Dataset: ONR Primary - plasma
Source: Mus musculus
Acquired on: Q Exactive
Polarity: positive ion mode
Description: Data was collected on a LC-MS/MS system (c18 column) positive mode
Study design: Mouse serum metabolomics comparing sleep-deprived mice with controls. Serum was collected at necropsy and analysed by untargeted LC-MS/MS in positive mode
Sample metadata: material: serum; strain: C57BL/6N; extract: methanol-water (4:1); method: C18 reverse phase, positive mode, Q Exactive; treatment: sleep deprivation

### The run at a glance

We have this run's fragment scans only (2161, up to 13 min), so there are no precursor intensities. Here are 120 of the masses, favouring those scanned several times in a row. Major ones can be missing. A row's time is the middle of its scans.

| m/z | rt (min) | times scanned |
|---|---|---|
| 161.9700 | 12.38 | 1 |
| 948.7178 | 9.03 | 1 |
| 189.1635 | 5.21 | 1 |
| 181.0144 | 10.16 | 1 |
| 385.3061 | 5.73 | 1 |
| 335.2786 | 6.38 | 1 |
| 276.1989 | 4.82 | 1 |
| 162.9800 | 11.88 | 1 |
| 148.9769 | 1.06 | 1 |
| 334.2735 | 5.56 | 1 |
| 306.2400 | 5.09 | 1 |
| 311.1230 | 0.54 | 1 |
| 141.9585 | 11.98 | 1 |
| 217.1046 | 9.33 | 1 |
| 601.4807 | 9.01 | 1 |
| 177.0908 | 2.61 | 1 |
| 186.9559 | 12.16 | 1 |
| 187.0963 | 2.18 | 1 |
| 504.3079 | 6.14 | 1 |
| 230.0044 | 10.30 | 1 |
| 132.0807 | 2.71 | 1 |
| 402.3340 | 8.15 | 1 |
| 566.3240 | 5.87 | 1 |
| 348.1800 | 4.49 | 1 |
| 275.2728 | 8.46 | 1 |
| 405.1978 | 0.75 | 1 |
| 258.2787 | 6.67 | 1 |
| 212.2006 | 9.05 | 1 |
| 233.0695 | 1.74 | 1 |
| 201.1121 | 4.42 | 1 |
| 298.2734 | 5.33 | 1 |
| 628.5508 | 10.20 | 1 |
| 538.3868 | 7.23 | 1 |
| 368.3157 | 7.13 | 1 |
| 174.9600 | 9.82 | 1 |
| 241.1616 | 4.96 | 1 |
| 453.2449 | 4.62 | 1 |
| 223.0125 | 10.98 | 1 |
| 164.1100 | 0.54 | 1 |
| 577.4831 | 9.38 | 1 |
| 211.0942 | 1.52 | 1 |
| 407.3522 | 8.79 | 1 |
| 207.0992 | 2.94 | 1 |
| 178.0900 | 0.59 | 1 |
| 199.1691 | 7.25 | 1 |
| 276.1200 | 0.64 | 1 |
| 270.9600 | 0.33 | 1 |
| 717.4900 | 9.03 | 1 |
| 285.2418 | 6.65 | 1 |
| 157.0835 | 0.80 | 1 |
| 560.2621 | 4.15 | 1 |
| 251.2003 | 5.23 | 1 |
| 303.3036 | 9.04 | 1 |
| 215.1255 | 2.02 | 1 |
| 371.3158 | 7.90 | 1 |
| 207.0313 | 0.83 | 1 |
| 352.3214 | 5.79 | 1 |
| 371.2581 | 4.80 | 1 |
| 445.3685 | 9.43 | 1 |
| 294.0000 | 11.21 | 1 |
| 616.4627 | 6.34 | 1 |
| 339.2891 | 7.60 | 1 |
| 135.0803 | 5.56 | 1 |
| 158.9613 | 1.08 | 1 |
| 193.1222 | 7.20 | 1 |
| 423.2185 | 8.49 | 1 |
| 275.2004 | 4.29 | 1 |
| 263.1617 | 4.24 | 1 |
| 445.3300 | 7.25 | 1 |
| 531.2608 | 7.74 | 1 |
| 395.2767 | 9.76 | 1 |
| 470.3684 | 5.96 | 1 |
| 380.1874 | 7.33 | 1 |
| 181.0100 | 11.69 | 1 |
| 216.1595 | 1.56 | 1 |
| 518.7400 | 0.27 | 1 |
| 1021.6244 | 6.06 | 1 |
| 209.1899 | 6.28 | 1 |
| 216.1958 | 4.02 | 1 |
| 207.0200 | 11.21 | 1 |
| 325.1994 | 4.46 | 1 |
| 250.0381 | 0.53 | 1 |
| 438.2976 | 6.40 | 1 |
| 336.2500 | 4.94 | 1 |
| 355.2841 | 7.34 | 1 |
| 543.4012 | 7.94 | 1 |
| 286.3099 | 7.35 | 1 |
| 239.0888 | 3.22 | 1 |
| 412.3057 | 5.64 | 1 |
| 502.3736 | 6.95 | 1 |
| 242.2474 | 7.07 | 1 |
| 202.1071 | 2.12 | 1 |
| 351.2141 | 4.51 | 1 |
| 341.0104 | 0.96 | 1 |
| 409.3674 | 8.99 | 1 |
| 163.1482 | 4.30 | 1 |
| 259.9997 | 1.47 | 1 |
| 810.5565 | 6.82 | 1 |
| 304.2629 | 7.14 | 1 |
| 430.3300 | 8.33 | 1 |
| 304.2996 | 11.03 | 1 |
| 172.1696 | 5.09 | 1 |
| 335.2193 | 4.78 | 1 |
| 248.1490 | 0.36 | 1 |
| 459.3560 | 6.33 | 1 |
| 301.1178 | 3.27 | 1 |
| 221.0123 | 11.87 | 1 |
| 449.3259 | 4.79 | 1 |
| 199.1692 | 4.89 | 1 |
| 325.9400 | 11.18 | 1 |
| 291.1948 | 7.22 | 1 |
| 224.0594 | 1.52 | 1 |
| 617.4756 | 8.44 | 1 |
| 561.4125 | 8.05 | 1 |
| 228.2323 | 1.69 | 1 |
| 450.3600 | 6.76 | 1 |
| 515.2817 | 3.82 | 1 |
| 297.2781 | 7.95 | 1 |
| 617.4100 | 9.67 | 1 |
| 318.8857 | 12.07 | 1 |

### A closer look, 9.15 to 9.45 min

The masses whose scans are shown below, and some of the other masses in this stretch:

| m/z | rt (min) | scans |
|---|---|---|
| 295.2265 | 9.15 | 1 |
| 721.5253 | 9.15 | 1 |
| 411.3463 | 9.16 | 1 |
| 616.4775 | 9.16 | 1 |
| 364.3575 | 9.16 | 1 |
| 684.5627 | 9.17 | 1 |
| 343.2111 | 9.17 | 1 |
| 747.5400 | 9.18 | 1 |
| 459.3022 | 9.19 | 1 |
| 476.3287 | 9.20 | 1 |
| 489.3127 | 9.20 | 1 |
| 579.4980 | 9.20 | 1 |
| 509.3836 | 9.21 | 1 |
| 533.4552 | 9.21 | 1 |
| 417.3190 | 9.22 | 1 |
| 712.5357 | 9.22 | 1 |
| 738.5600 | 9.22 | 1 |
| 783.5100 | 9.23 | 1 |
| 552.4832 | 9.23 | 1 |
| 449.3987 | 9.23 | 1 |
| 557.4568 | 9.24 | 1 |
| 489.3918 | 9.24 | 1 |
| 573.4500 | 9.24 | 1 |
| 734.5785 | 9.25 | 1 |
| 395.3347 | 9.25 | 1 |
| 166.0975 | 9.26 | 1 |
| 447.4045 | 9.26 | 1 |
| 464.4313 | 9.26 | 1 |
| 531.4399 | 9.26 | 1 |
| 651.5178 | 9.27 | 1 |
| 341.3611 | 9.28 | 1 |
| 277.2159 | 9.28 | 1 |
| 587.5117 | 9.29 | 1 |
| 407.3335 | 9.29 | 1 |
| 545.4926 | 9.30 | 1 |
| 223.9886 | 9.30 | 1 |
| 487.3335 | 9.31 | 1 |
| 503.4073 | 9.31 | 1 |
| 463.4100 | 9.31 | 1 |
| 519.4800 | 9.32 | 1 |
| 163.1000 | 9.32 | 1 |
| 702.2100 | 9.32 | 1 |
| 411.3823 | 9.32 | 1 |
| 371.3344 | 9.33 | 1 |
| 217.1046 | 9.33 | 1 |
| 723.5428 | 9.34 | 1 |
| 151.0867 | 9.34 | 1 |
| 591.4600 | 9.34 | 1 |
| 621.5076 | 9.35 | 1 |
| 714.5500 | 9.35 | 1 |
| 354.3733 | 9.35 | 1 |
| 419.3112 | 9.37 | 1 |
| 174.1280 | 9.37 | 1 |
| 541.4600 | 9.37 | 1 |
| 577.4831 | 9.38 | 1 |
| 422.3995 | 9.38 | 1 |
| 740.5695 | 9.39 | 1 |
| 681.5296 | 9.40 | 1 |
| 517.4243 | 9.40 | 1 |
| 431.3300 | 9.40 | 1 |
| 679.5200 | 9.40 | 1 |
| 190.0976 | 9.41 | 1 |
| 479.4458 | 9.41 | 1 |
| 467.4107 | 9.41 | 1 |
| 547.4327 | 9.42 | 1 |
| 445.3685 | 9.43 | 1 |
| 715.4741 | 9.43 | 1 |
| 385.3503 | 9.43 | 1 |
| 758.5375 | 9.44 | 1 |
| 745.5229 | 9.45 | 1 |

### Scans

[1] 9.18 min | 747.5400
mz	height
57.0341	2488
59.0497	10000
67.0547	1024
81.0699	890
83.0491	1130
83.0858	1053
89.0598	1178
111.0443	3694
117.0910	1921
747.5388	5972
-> Candidate ion formulas, none certain: C44H75O9+, score 0.77. If right, neutral C44H74O9, [M+H]+. Assuming C44H75O9+: peaks explained: 117.0910 C6H13O2+, 111.0443 C6H7O2+, 83.0858 C6H11+, 83.0491 C5H7O+, 81.0699 C6H9+, 67.0547 C5H7+, 59.0497 C3H7O+, 57.0341 C3H5O+.

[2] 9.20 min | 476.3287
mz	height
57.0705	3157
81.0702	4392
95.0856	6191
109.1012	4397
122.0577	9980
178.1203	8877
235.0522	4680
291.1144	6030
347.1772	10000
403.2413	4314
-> [M+NH4]+ of C28H43O3P; best candidate, uncertain: bis(2,4-ditert-butylphenyl) hydrogen phosphite, CC(C)(C)c1ccc(OP(O)Oc2ccc(C(C)(C)C)cc2C(C)(C)C)c(C(C)(C)C)c1. Likely class: Benzene and substituted derivatives. A better scan would help confirm this.
Possible structures for C28H43O3P [M+NH4]+ (probability):
  0.53 bis(2,4-ditert-butylphenyl) hydrogen phosphite, CC(C)(C)c1ccc(OP(O)Oc2ccc(C(C)(C)C)cc2C(C)(C)C)c(C(C)(C)C)c1
  0.47 none of these
Peak formulas, by exact mass:
  57.0705 = C4H9+
  81.0702 = C6H9+
  95.0856 = C7H11+
  109.1012 = C8H13+
  235.0522 = C12H12O3P+
  291.1144 = C16H20O3P+
  347.1772 = C20H28O3P+

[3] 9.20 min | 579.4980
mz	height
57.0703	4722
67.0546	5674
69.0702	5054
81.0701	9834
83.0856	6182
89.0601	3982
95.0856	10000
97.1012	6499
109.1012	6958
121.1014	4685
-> By mass alone: 121.1014 C9H13+, 109.1012 C8H13+, 97.1012 C7H13+, 95.0856 C7H11+, 89.0601 C4H9O2+, 83.0856 C6H11+, 81.0701 C6H9+, 69.0702 C5H9+, 67.0546 C5H7+, 57.0703 C4H9+. Often a marker: 89.0601 (polyethylene glycol unit); isomers are possible.

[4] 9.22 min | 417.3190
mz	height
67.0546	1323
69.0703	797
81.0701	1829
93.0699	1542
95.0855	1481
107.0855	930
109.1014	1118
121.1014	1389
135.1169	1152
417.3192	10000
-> Ion C23H45O6+, likely [M+H]+ of C23H44O6; structure open.
Peak formulas, by exact mass:
  67.0546 = C5H7+
  69.0703 = C5H9+
  81.0701 = C6H9+
  93.0699 = C7H9+
  95.0855 = C7H11+
  107.0855 = C8H11+
  109.1014 = C8H13+
  121.1014 = C9H13+
  135.1169 = C10H15+
  417.3192 = C23H45O6+ precursor

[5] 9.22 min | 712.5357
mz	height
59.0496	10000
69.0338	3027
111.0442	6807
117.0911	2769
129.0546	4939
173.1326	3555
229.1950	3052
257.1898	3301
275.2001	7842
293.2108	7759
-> Candidate ion formulas, none certain: C40H74NO9+, score 0.86. If right, neutral C40H73NO9, [M+H]+. Assuming C40H74NO9+: assigned product ions: 293.2108 C18H29O3+, 275.2001 C18H27O2+, 257.1898 C18H25O+, 229.1950 C17H25+, 173.1326 C13H17+, 129.0546 C6H9O3+, 117.0911 C6H13O2+, 111.0442 C6H7O2+, 69.0338 C4H5O+, 59.0496 C3H7O+.

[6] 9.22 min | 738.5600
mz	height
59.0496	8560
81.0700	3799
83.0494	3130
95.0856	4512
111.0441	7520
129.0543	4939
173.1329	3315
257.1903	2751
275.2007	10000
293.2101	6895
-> By mass alone: 173.1329 C13H17+, 129.0543 C6H9O3+, 111.0441 C6H7O2+, 95.0856 C7H11+, 83.0494 C5H7O+, 81.0700 C6H9+, 59.0496 C3H7O+.

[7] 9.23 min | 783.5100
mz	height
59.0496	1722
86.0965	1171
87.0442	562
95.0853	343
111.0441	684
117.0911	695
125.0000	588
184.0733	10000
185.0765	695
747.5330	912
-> By mass alone: 117.0911 C6H13O2+, 111.0441 C6H7O2+, 87.0442 C4H7O2+, 86.0965 C5H12N+, 59.0496 C3H7O+.

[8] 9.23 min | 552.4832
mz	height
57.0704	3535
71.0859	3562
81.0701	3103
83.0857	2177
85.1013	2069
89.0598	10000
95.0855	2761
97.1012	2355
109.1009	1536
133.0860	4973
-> Ion C30H66NO7+, likely [M+NH4]+ of C30H62O7; structure open.
Possible structures for C30H62O7 [M+NH4]+ (probability):
  0.41 CCCCCCCCCCCCCCCCCCOCCOCCOCCOCCOCCOCCO
  0.04 CCCCCCCCCCCCCCCCCCC(O)COCCOCCOCCOCCOCCO
  0.55 none of these
Peak formulas, by exact mass:
  57.0704 = C4H9+
  71.0859 = C5H11+
  81.0701 = C6H9+
  83.0857 = C6H11+
  85.1013 = C6H13+
  95.0855 = C7H11+
  97.1012 = C7H13+
  109.1009 = C8H13+

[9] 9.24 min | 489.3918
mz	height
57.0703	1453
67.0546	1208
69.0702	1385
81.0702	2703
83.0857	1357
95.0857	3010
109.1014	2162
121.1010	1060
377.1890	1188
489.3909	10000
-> Tentative composition C29H54NaO4+.
Peak formulas, by exact mass:
  57.0703 = C4H9+
  67.0546 = C5H7+
  69.0702 = C5H9+
  81.0702 = C6H9+
  83.0857 = C6H11+
  95.0857 = C7H11+
  109.1014 = C8H13+
  121.1010 = C9H13+
  489.3909 = C29H54NaO4+ precursor

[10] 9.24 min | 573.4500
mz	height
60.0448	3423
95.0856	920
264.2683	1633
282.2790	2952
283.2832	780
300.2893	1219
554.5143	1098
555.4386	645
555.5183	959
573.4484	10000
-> Tentative composition C34H62NaO5+. A better scan would help confirm this. Much of the strong signal is not assigned to this ion.

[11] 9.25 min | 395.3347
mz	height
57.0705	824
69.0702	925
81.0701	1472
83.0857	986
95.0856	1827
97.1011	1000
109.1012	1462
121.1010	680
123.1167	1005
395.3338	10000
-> By mass alone: 123.1167 C9H15+, 121.1010 C9H13+, 109.1012 C8H13+, 97.1011 C7H13+, 95.0856 C7H11+, 83.0857 C6H11+, 81.0701 C6H9+, 69.0702 C5H9+, 57.0705 C4H9+.

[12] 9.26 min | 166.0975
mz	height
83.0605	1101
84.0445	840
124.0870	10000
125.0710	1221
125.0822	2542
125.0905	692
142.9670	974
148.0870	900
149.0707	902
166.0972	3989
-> Ion C8H12N3O+, likely [M+H]+ of C8H11N3O; structure open.
Possible structures for C8H11N3O [M+H]+ (probability):
  0.09 N-(2,5-dimethylpyrimidin-4-yl)acetamide, CC(=O)Nc1nc(C)ncc1C (in silico)
  0.04 CC(=O)Nc1cnc(C)nc1C (in silico)
  0.04 CC(=O)Nc1nc(C)cnc1C (in silico)
  0.83 none of these
Peak formulas, by exact mass:
  83.0605 = C4H7N2+ (C4H5NO lost)
  84.0445 = C4H6NO+ (C4H6N2 lost)
  124.0870 = C6H10N3+ (C2H2O lost)
  125.0710 = C6H9N2O+ (C2H3N lost)
  148.0870 = C8H10N3+ (H2O lost)
  149.0707 = C8H9N2O+ (NH3 lost)
  166.0972 = C8H12N3O+ precursor

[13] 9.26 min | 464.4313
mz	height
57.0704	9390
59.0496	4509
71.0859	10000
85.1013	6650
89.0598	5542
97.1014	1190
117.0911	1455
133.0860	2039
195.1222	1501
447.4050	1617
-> Tentatively 2-[2-[2-(2-octadecoxyethoxy)ethoxy]ethoxy]ethanol, CCCCCCCCCCCCCCCCCCOCCOCCOCCOCCO or a related isomer (C26H54O5, [M+NH4]+).
Possible structures for C26H54O5 [M+NH4]+ (probability):
  0.42 2-[2-[2-(2-octadecoxyethoxy)ethoxy]ethoxy]ethanol, CCCCCCCCCCCCCCCCCCOCCOCCOCCOCCO
  0.58 none of these
Peak formulas, by exact mass:
  57.0704 = C4H9+
  59.0496 = C3H7O+
  71.0859 = C5H11+
  85.1013 = C6H13+
  97.1014 = C7H13+
  117.0911 = C6H13O2+
  195.1222 = C8H19O5+
  447.4050 = C26H55O5+ (NH3 lost)

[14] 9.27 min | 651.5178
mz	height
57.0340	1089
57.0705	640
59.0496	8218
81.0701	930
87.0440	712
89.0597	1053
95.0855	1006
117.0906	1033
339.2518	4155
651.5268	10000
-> Candidate ion formulas, none certain: C39H71O7+, score 0.75. If right, neutral C39H70O7, [M+H]+. Assuming C39H71O7+: fragments: 339.2518 C20H35O4+, 117.0906 C6H13O2+, 95.0855 C7H11+, 87.0440 C4H7O2+, 81.0701 C6H9+, 59.0496 C3H7O+, 57.0705 C4H9+, 57.0340 C3H5O+.

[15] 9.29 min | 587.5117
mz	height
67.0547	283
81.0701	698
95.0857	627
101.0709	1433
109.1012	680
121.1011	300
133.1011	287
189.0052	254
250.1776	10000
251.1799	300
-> By mass alone: 109.1012 C8H13+, 101.0709 C4H9N2O+, 95.0857 C7H11+, 81.0701 C6H9+.

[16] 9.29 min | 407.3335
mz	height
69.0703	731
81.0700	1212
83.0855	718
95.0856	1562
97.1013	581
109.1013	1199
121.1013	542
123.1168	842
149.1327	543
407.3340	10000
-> Ion C26H47OS+, likely [M+H]+ of C26H46OS; structure open.
Peak formulas, by exact mass:
  69.0703 = C5H9+
  81.0700 = C6H9+
  83.0855 = C6H11+
  95.0856 = C7H11+
  97.1013 = C7H13+
  109.1013 = C8H13+
  121.1013 = C9H13+
  123.1168 = C9H15+
  149.1327 = C11H17+
  407.3340 = C26H47OS+ precursor

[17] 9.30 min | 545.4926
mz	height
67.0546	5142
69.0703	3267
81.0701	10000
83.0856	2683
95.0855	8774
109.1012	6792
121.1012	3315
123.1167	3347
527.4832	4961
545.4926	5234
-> A weak lead: FA 36:3;O2, C36H66O4, [M+H-H2O]+.
Peak formulas, by exact mass:
  67.0546 = C5H7+
  69.0703 = C5H9+
  81.0701 = C6H9+
  83.0856 = C6H11+
  95.0855 = C7H11+
  109.1012 = C8H13+
  121.1012 = C9H13+
  123.1167 = C9H15+
  527.4832 = C36H63O2+ (H2O lost)
  545.4926 = C36H65O3+ precursor

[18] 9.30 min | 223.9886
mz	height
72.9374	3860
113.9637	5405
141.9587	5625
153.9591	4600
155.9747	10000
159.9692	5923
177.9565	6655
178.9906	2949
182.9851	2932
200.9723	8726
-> Reads as inorganic or metal-containing ion.

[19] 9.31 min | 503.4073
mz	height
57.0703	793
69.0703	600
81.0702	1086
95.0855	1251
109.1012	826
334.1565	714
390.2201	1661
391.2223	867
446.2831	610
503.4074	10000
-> By mass alone: 109.1012 C8H13+, 95.0855 C7H11+, 81.0702 C6H9+, 69.0703 C5H9+, 57.0703 C4H9+.

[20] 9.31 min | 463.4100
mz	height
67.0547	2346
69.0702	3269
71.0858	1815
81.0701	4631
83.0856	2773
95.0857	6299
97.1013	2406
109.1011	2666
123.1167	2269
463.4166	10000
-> By mass alone: 123.1167 C9H15+, 109.1011 C8H13+, 97.1013 C7H13+, 95.0857 C7H11+, 83.0856 C6H11+, 81.0701 C6H9+, 71.0858 C5H11+, 69.0702 C5H9+, 67.0547 C5H7+.

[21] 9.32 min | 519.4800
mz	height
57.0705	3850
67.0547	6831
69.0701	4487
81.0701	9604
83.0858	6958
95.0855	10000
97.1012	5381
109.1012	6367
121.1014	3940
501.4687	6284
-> Losses from the precursor: H2O to 501.4687. By mass alone: 121.1014 C9H13+, 109.1012 C8H13+, 97.1012 C7H13+, 95.0855 C7H11+, 83.0858 C6H11+, 81.0701 C6H9+, 69.0701 C5H9+, 67.0547 C5H7+, 57.0705 C4H9+.

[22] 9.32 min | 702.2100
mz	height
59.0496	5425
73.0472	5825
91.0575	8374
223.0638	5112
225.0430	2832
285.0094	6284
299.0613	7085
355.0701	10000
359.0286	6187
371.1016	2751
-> Reads as siloxane background ion.

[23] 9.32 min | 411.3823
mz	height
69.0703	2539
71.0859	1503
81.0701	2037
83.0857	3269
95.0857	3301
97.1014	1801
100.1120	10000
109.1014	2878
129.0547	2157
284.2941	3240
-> By mass alone: 129.0547 C6H9O3+, 109.1014 C8H13+, 100.1120 C6H14N+, 97.1014 C7H13+, 95.0857 C7H11+, 83.0857 C6H11+, 81.0701 C6H9+, 71.0859 C5H11+, 69.0703 C5H9+.

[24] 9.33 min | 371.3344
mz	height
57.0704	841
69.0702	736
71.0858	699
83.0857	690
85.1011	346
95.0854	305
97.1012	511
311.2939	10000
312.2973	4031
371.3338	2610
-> By mass alone: 97.1012 C7H13+, 83.0857 C6H11+, 71.0858 C5H11+, 69.0702 C5H9+, 57.0704 C4H9+.

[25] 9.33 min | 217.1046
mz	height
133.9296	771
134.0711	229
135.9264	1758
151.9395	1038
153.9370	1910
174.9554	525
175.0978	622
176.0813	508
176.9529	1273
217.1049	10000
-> Reads as inorganic or metal-containing ion. A better scan would help confirm this.

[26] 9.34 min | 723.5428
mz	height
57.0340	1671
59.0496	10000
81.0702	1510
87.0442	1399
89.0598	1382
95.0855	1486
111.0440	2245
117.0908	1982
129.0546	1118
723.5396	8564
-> By mass alone: 129.0546 C6H9O3+, 117.0908 C6H13O2+, 111.0440 C6H7O2+, 95.0855 C7H11+, 89.0598 C4H9O2+, 87.0442 C4H7O2+, 81.0702 C6H9+, 59.0496 C3H7O+, 57.0340 C3H5O+. Candidate ion formulas, none certain: C41H76N2O6P+, score 0.34.

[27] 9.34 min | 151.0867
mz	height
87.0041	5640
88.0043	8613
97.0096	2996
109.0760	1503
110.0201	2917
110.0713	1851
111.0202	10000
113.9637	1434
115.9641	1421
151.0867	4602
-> Tentative composition C8H11N2O+. Much of the strong signal is not assigned to this ion.

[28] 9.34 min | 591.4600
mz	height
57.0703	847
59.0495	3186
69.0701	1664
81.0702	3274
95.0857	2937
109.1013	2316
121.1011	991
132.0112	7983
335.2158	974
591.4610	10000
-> By mass alone: 121.1011 C9H13+, 109.1013 C8H13+, 95.0857 C7H11+, 81.0702 C6H9+, 69.0701 C5H9+, 59.0495 C3H7O+, 57.0703 C4H9+.

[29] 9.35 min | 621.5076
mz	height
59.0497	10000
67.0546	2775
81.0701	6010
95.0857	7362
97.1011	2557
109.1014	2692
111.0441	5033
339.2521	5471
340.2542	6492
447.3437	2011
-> By mass alone: 111.0441 C6H7O2+, 109.1014 C8H13+, 97.1011 C7H13+, 95.0857 C7H11+, 81.0701 C6H9+, 67.0546 C5H7+, 59.0497 C3H7O+.

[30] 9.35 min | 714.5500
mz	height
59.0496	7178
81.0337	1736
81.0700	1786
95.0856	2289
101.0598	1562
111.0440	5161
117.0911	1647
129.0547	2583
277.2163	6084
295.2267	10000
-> Candidate ion formulas, none certain: C40H76NO9+, score 0.80. If right, neutral C40H75NO9, [M+H]+. Assuming C40H76NO9+: assigned product ions: 295.2267 C18H31O3+, 277.2163 C18H29O2+, 129.0547 C6H9O3+, 117.0911 C6H13O2+, 111.0440 C6H7O2+, 101.0598 C5H9O2+, 95.0856 C7H11+, 81.0700 C6H9+, 81.0337 C5H5O+, 59.0496 C3H7O+.

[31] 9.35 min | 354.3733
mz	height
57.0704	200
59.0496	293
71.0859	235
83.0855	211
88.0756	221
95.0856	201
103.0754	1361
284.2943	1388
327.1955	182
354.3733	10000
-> Tentatively N-(3-methylbutyl)octadecanamide, CCCCCCCCCCCCCCCCCC(=O)NCCC(C)C or a related isomer (C23H47NO, [M+H]+).
Possible structures for C23H47NO [M+H]+ (probability):
  0.11 N-(3-methylbutyl)octadecanamide, CCCCCCCCCCCCCCCCCC(=O)NCCC(C)C
  0.04 CCCCCCCCCCCCCCCCCC(=O)NCC(C)CC (in silico)
  0.85 none of these
Peak formulas, by exact mass:
  57.0704 = C4H9+
  59.0496 = C3H7O+
  71.0859 = C5H11+
  83.0855 = C6H11+
  88.0756 = C4H10NO+
  95.0856 = C7H11+
  284.2943 = C18H38NO+ (C5H10 lost)
  354.3733 = C23H48NO+ precursor

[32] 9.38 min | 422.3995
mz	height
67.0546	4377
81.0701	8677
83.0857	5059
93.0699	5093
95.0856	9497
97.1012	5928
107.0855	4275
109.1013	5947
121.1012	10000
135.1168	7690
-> Tentative composition C27H52NO2+. A better scan would help confirm this.
Peak formulas, by exact mass:
  67.0546 = C5H7+
  81.0701 = C6H9+
  83.0857 = C6H11+
  93.0699 = C7H9+
  95.0856 = C7H11+
  97.1012 = C7H13+
  107.0855 = C8H11+
  109.1013 = C8H13+
  121.1012 = C9H13+
  135.1168 = C10H15+

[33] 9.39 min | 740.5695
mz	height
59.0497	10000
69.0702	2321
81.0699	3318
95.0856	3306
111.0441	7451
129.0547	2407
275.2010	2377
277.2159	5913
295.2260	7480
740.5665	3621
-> By mass alone: 129.0547 C6H9O3+, 111.0441 C6H7O2+, 95.0856 C7H11+, 81.0699 C6H9+, 69.0702 C5H9+, 59.0497 C3H7O+.

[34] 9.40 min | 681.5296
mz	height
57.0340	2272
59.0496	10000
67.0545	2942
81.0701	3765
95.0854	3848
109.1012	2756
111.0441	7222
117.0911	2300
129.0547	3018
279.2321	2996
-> Candidate ion formulas, none certain: C40H73O8+, score 0.86. If right, neutral C40H72O8, [M+H]+. Assuming C40H73O8+: peaks explained: 279.2321 C18H31O2+, 129.0547 C6H9O3+, 117.0911 C6H13O2+, 111.0441 C6H7O2+, 109.1012 C8H13+, 95.0854 C7H11+, 81.0701 C6H9+, 67.0545 C5H7+, 59.0496 C3H7O+, 57.0340 C3H5O+.

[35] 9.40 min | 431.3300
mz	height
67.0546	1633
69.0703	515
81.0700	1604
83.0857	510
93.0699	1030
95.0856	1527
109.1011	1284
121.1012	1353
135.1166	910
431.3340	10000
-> Candidate ion formulas, none certain: C31H43O+, score 0.85. Assuming C31H43O+: assigned ions: 135.1166 C10H15+, 121.1012 C9H13+, 109.1011 C8H13+, 95.0856 C7H11+, 93.0699 C7H9+, 83.0857 C6H11+, 81.0700 C6H9+, 69.0703 C5H9+, 67.0546 C5H7+.

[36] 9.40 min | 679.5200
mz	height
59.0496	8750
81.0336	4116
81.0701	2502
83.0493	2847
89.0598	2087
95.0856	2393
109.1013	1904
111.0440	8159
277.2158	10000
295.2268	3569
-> By mass alone: 111.0440 C6H7O2+, 109.1013 C8H13+, 95.0856 C7H11+, 89.0598 C4H9O2+, 83.0493 C5H7O+, 81.0701 C6H9+, 81.0336 C5H5O+, 59.0496 C3H7O+. Often a marker: 89.0598 (polyethylene glycol unit); isomers are possible.

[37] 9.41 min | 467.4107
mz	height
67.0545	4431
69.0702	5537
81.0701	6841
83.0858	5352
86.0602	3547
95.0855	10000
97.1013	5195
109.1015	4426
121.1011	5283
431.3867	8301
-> Ion C29H55O4+, likely [M+H]+ of C29H54O4; structure open.
Peak formulas, by exact mass:
  67.0545 = C5H7+
  69.0702 = C5H9+
  81.0701 = C6H9+
  83.0858 = C6H11+
  95.0855 = C7H11+
  97.1013 = C7H13+
  109.1015 = C8H13+
  121.1011 = C9H13+
  431.3867 = C29H51O2+ (2 H2O lost)

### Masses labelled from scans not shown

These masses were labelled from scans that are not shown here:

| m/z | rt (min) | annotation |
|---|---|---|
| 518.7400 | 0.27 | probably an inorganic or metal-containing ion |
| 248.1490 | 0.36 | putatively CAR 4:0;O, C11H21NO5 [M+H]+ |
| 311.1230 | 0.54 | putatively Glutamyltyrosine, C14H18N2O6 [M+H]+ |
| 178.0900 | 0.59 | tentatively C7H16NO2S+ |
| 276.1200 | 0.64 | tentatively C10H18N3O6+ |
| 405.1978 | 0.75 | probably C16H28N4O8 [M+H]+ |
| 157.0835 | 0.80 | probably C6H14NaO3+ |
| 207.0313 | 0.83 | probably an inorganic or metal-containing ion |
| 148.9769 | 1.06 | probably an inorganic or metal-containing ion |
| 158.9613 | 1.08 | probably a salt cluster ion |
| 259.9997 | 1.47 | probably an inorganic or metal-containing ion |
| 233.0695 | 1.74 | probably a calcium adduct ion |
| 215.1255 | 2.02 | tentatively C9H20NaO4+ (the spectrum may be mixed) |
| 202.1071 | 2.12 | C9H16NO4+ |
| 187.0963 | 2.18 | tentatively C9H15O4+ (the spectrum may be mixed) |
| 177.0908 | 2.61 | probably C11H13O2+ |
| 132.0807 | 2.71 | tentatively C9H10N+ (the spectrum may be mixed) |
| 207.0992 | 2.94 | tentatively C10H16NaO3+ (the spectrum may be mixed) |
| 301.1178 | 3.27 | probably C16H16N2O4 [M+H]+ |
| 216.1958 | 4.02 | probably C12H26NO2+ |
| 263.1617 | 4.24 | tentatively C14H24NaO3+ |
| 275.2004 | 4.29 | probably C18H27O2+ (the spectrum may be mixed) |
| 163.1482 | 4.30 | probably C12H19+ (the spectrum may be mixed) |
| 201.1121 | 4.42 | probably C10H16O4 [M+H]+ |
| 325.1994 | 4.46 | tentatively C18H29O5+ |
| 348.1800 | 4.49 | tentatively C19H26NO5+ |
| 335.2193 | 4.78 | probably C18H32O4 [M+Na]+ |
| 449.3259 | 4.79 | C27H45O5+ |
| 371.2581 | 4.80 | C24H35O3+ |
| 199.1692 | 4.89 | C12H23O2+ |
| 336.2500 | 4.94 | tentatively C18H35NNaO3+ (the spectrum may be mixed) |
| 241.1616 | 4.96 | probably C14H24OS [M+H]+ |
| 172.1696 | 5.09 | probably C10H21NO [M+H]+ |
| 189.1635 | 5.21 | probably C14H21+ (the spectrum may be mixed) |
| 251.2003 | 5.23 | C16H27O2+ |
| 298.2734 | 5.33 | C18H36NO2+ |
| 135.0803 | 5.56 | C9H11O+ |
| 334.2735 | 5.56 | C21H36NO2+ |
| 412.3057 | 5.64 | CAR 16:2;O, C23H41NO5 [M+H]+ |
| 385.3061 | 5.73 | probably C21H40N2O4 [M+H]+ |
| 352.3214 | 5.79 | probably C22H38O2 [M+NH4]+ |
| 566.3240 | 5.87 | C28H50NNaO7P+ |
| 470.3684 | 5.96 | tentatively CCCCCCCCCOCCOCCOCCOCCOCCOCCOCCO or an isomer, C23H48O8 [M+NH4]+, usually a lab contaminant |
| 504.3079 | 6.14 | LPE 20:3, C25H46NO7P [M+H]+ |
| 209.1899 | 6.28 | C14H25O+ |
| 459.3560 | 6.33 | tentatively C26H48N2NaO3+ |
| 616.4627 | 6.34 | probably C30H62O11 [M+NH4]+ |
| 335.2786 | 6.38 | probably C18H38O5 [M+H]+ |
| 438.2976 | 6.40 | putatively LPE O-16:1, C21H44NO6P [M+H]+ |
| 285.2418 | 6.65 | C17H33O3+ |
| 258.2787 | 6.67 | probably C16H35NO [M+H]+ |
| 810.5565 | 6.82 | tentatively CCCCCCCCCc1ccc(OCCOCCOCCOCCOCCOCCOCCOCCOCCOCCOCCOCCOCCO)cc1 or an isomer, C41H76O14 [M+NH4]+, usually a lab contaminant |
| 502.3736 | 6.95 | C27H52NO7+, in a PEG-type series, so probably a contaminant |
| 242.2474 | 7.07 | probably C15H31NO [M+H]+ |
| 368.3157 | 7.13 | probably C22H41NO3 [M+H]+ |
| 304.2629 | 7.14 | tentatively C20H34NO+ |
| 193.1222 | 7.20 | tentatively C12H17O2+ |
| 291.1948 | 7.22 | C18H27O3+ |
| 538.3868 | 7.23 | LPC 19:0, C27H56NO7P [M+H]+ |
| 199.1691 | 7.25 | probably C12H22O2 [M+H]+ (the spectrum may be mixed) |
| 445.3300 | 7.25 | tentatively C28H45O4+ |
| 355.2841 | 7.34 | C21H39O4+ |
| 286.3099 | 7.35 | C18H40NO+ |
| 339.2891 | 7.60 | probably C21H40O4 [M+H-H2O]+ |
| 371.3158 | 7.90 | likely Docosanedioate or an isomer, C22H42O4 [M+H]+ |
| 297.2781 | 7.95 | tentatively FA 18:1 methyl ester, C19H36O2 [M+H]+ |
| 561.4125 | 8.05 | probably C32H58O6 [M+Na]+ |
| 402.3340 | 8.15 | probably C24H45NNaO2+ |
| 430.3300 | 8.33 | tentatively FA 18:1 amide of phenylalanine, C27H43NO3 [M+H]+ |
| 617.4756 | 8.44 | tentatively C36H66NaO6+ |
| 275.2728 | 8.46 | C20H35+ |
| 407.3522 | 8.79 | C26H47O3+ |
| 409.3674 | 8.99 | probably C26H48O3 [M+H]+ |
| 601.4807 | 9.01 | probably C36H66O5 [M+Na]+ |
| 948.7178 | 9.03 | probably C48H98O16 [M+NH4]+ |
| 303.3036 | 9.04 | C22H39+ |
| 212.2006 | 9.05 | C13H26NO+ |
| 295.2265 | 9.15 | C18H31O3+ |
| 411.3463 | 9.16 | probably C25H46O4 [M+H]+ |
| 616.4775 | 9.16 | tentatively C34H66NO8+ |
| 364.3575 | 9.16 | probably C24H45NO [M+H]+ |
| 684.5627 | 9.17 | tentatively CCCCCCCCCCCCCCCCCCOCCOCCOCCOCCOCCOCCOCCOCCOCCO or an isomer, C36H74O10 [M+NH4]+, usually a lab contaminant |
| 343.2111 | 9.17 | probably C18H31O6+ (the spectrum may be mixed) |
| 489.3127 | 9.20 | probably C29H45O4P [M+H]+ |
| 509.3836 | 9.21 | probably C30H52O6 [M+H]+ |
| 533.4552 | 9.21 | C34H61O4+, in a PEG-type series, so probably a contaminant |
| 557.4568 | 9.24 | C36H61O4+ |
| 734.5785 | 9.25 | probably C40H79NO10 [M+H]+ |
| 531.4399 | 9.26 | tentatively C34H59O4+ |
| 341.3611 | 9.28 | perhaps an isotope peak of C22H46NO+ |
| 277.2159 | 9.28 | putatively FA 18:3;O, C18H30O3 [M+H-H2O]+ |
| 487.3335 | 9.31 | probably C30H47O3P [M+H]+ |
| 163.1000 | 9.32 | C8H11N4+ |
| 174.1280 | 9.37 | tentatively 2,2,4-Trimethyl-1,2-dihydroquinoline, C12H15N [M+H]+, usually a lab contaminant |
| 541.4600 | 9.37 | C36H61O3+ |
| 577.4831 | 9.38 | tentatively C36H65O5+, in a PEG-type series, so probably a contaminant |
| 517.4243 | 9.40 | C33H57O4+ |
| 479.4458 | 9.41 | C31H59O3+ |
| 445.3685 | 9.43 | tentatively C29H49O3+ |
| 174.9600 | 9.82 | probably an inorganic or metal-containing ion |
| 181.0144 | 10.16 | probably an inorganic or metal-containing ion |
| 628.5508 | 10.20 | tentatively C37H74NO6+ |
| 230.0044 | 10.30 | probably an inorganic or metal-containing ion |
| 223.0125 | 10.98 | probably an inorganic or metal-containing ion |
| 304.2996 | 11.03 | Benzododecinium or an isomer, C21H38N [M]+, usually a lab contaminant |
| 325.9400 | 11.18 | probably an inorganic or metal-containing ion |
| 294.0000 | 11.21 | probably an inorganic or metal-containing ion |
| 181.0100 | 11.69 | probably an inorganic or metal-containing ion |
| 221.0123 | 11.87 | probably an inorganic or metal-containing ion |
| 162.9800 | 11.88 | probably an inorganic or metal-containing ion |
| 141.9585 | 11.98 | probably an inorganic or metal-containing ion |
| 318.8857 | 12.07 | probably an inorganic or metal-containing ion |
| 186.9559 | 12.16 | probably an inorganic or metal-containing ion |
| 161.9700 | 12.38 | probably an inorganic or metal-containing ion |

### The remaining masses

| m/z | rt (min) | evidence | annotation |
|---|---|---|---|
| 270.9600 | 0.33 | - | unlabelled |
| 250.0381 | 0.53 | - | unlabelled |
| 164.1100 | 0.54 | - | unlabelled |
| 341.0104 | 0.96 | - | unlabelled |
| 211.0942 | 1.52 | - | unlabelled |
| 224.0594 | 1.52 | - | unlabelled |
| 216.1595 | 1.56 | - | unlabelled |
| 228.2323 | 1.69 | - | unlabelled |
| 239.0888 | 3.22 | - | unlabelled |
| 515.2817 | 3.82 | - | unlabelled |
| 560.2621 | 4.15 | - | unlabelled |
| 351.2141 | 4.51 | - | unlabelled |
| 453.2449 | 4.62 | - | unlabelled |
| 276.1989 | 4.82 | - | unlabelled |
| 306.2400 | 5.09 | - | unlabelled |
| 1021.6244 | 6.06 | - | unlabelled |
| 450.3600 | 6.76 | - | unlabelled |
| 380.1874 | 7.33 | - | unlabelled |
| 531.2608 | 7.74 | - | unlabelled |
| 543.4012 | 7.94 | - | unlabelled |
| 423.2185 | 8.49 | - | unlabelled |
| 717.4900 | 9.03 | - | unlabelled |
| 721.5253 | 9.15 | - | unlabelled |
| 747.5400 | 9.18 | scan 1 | unlabelled |
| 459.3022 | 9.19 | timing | probably [M+H]+ of the molecule that gives 476.3287 (C28H43O3P), usually a lab contaminant |
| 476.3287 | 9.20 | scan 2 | tentatively bis(2,4-ditert-butylphenyl) hydrogen phosphite, C28H43O3P [M+NH4]+, usually a lab contaminant |
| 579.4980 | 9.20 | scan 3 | unlabelled |
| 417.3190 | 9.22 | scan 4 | probably C23H44O6 [M+H]+ |
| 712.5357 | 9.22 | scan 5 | unlabelled |
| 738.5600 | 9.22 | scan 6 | unlabelled |
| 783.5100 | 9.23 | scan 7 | unlabelled |
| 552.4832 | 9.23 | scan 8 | probably C30H62O7 [M+NH4]+ |
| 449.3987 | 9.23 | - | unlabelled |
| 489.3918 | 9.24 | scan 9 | tentatively C29H54NaO4+ |
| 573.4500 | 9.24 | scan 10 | tentatively C34H62NaO5+ (the spectrum may be mixed) |
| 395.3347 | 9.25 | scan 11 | unlabelled |
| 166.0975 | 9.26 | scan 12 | probably C8H11N3O [M+H]+ |
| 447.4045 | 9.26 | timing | probably [M+H]+ of the molecule that gives 464.4313 (C26H54O5), usually a lab contaminant |
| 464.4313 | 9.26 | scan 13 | tentatively 2-[2-[2-(2-octadecoxyethoxy)ethoxy]ethoxy]ethanol or an isomer, C26H54O5 [M+NH4]+, usually a lab contaminant |
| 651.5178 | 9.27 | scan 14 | unlabelled |
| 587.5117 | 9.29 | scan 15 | unlabelled |
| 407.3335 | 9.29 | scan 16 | probably C26H46OS [M+H]+ |
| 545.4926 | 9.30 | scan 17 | tentatively FA 36:3;O2, C36H66O4 [M+H-H2O]+ |
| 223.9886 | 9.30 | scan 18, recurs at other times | probably an inorganic or metal-containing ion (perhaps background, or a peak's tail) |
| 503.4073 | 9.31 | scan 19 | unlabelled |
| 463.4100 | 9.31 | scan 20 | unlabelled |
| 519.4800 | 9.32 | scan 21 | unlabelled |
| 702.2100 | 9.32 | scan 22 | probably a siloxane background ion |
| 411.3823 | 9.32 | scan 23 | unlabelled |
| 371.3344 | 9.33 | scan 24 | unlabelled |
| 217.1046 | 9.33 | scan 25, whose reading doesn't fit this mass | unlabelled |
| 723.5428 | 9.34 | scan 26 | unlabelled |
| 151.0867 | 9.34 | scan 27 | tentatively C8H11N2O+ (the spectrum may be mixed) |
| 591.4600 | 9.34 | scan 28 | unlabelled |
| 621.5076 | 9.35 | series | probably an ethoxylated polymer, one of a series with steps of C2H4O |
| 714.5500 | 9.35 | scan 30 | unlabelled |
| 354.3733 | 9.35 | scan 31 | tentatively N-(3-methylbutyl)octadecanamide or an isomer, C23H47NO [M+H]+ |
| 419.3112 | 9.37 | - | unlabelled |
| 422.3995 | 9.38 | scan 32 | tentatively C27H52NO2+ |
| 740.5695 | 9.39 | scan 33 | unlabelled |
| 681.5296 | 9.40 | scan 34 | unlabelled |
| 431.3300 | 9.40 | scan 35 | unlabelled |
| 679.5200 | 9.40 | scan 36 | unlabelled |
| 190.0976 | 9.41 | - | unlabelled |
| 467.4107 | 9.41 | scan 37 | probably C29H54O4 [M+H]+ |
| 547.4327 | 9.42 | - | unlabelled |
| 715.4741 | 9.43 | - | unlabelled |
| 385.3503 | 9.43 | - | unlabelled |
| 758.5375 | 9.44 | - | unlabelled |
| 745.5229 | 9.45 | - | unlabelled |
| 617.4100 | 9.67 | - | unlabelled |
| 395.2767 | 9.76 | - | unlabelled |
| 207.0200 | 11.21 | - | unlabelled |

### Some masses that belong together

- At 9.20 min, 2 masses probably come from one molecule, tentatively bis(2,4-ditert-butylphenyl) hydrogen phosphite (C28H43O3P), usually a lab contaminant: 476.3287 [M+NH4]+ and 459.3022 [M+H]+.
- At 9.26 min, 2 masses probably come from one molecule, tentatively 2-[2-[2-(2-octadecoxyethoxy)ethoxy]ethoxy]ethanol or an isomer (C26H54O5), usually a lab contaminant: 464.4313 [M+NH4]+ and 447.4045 [M+H]+.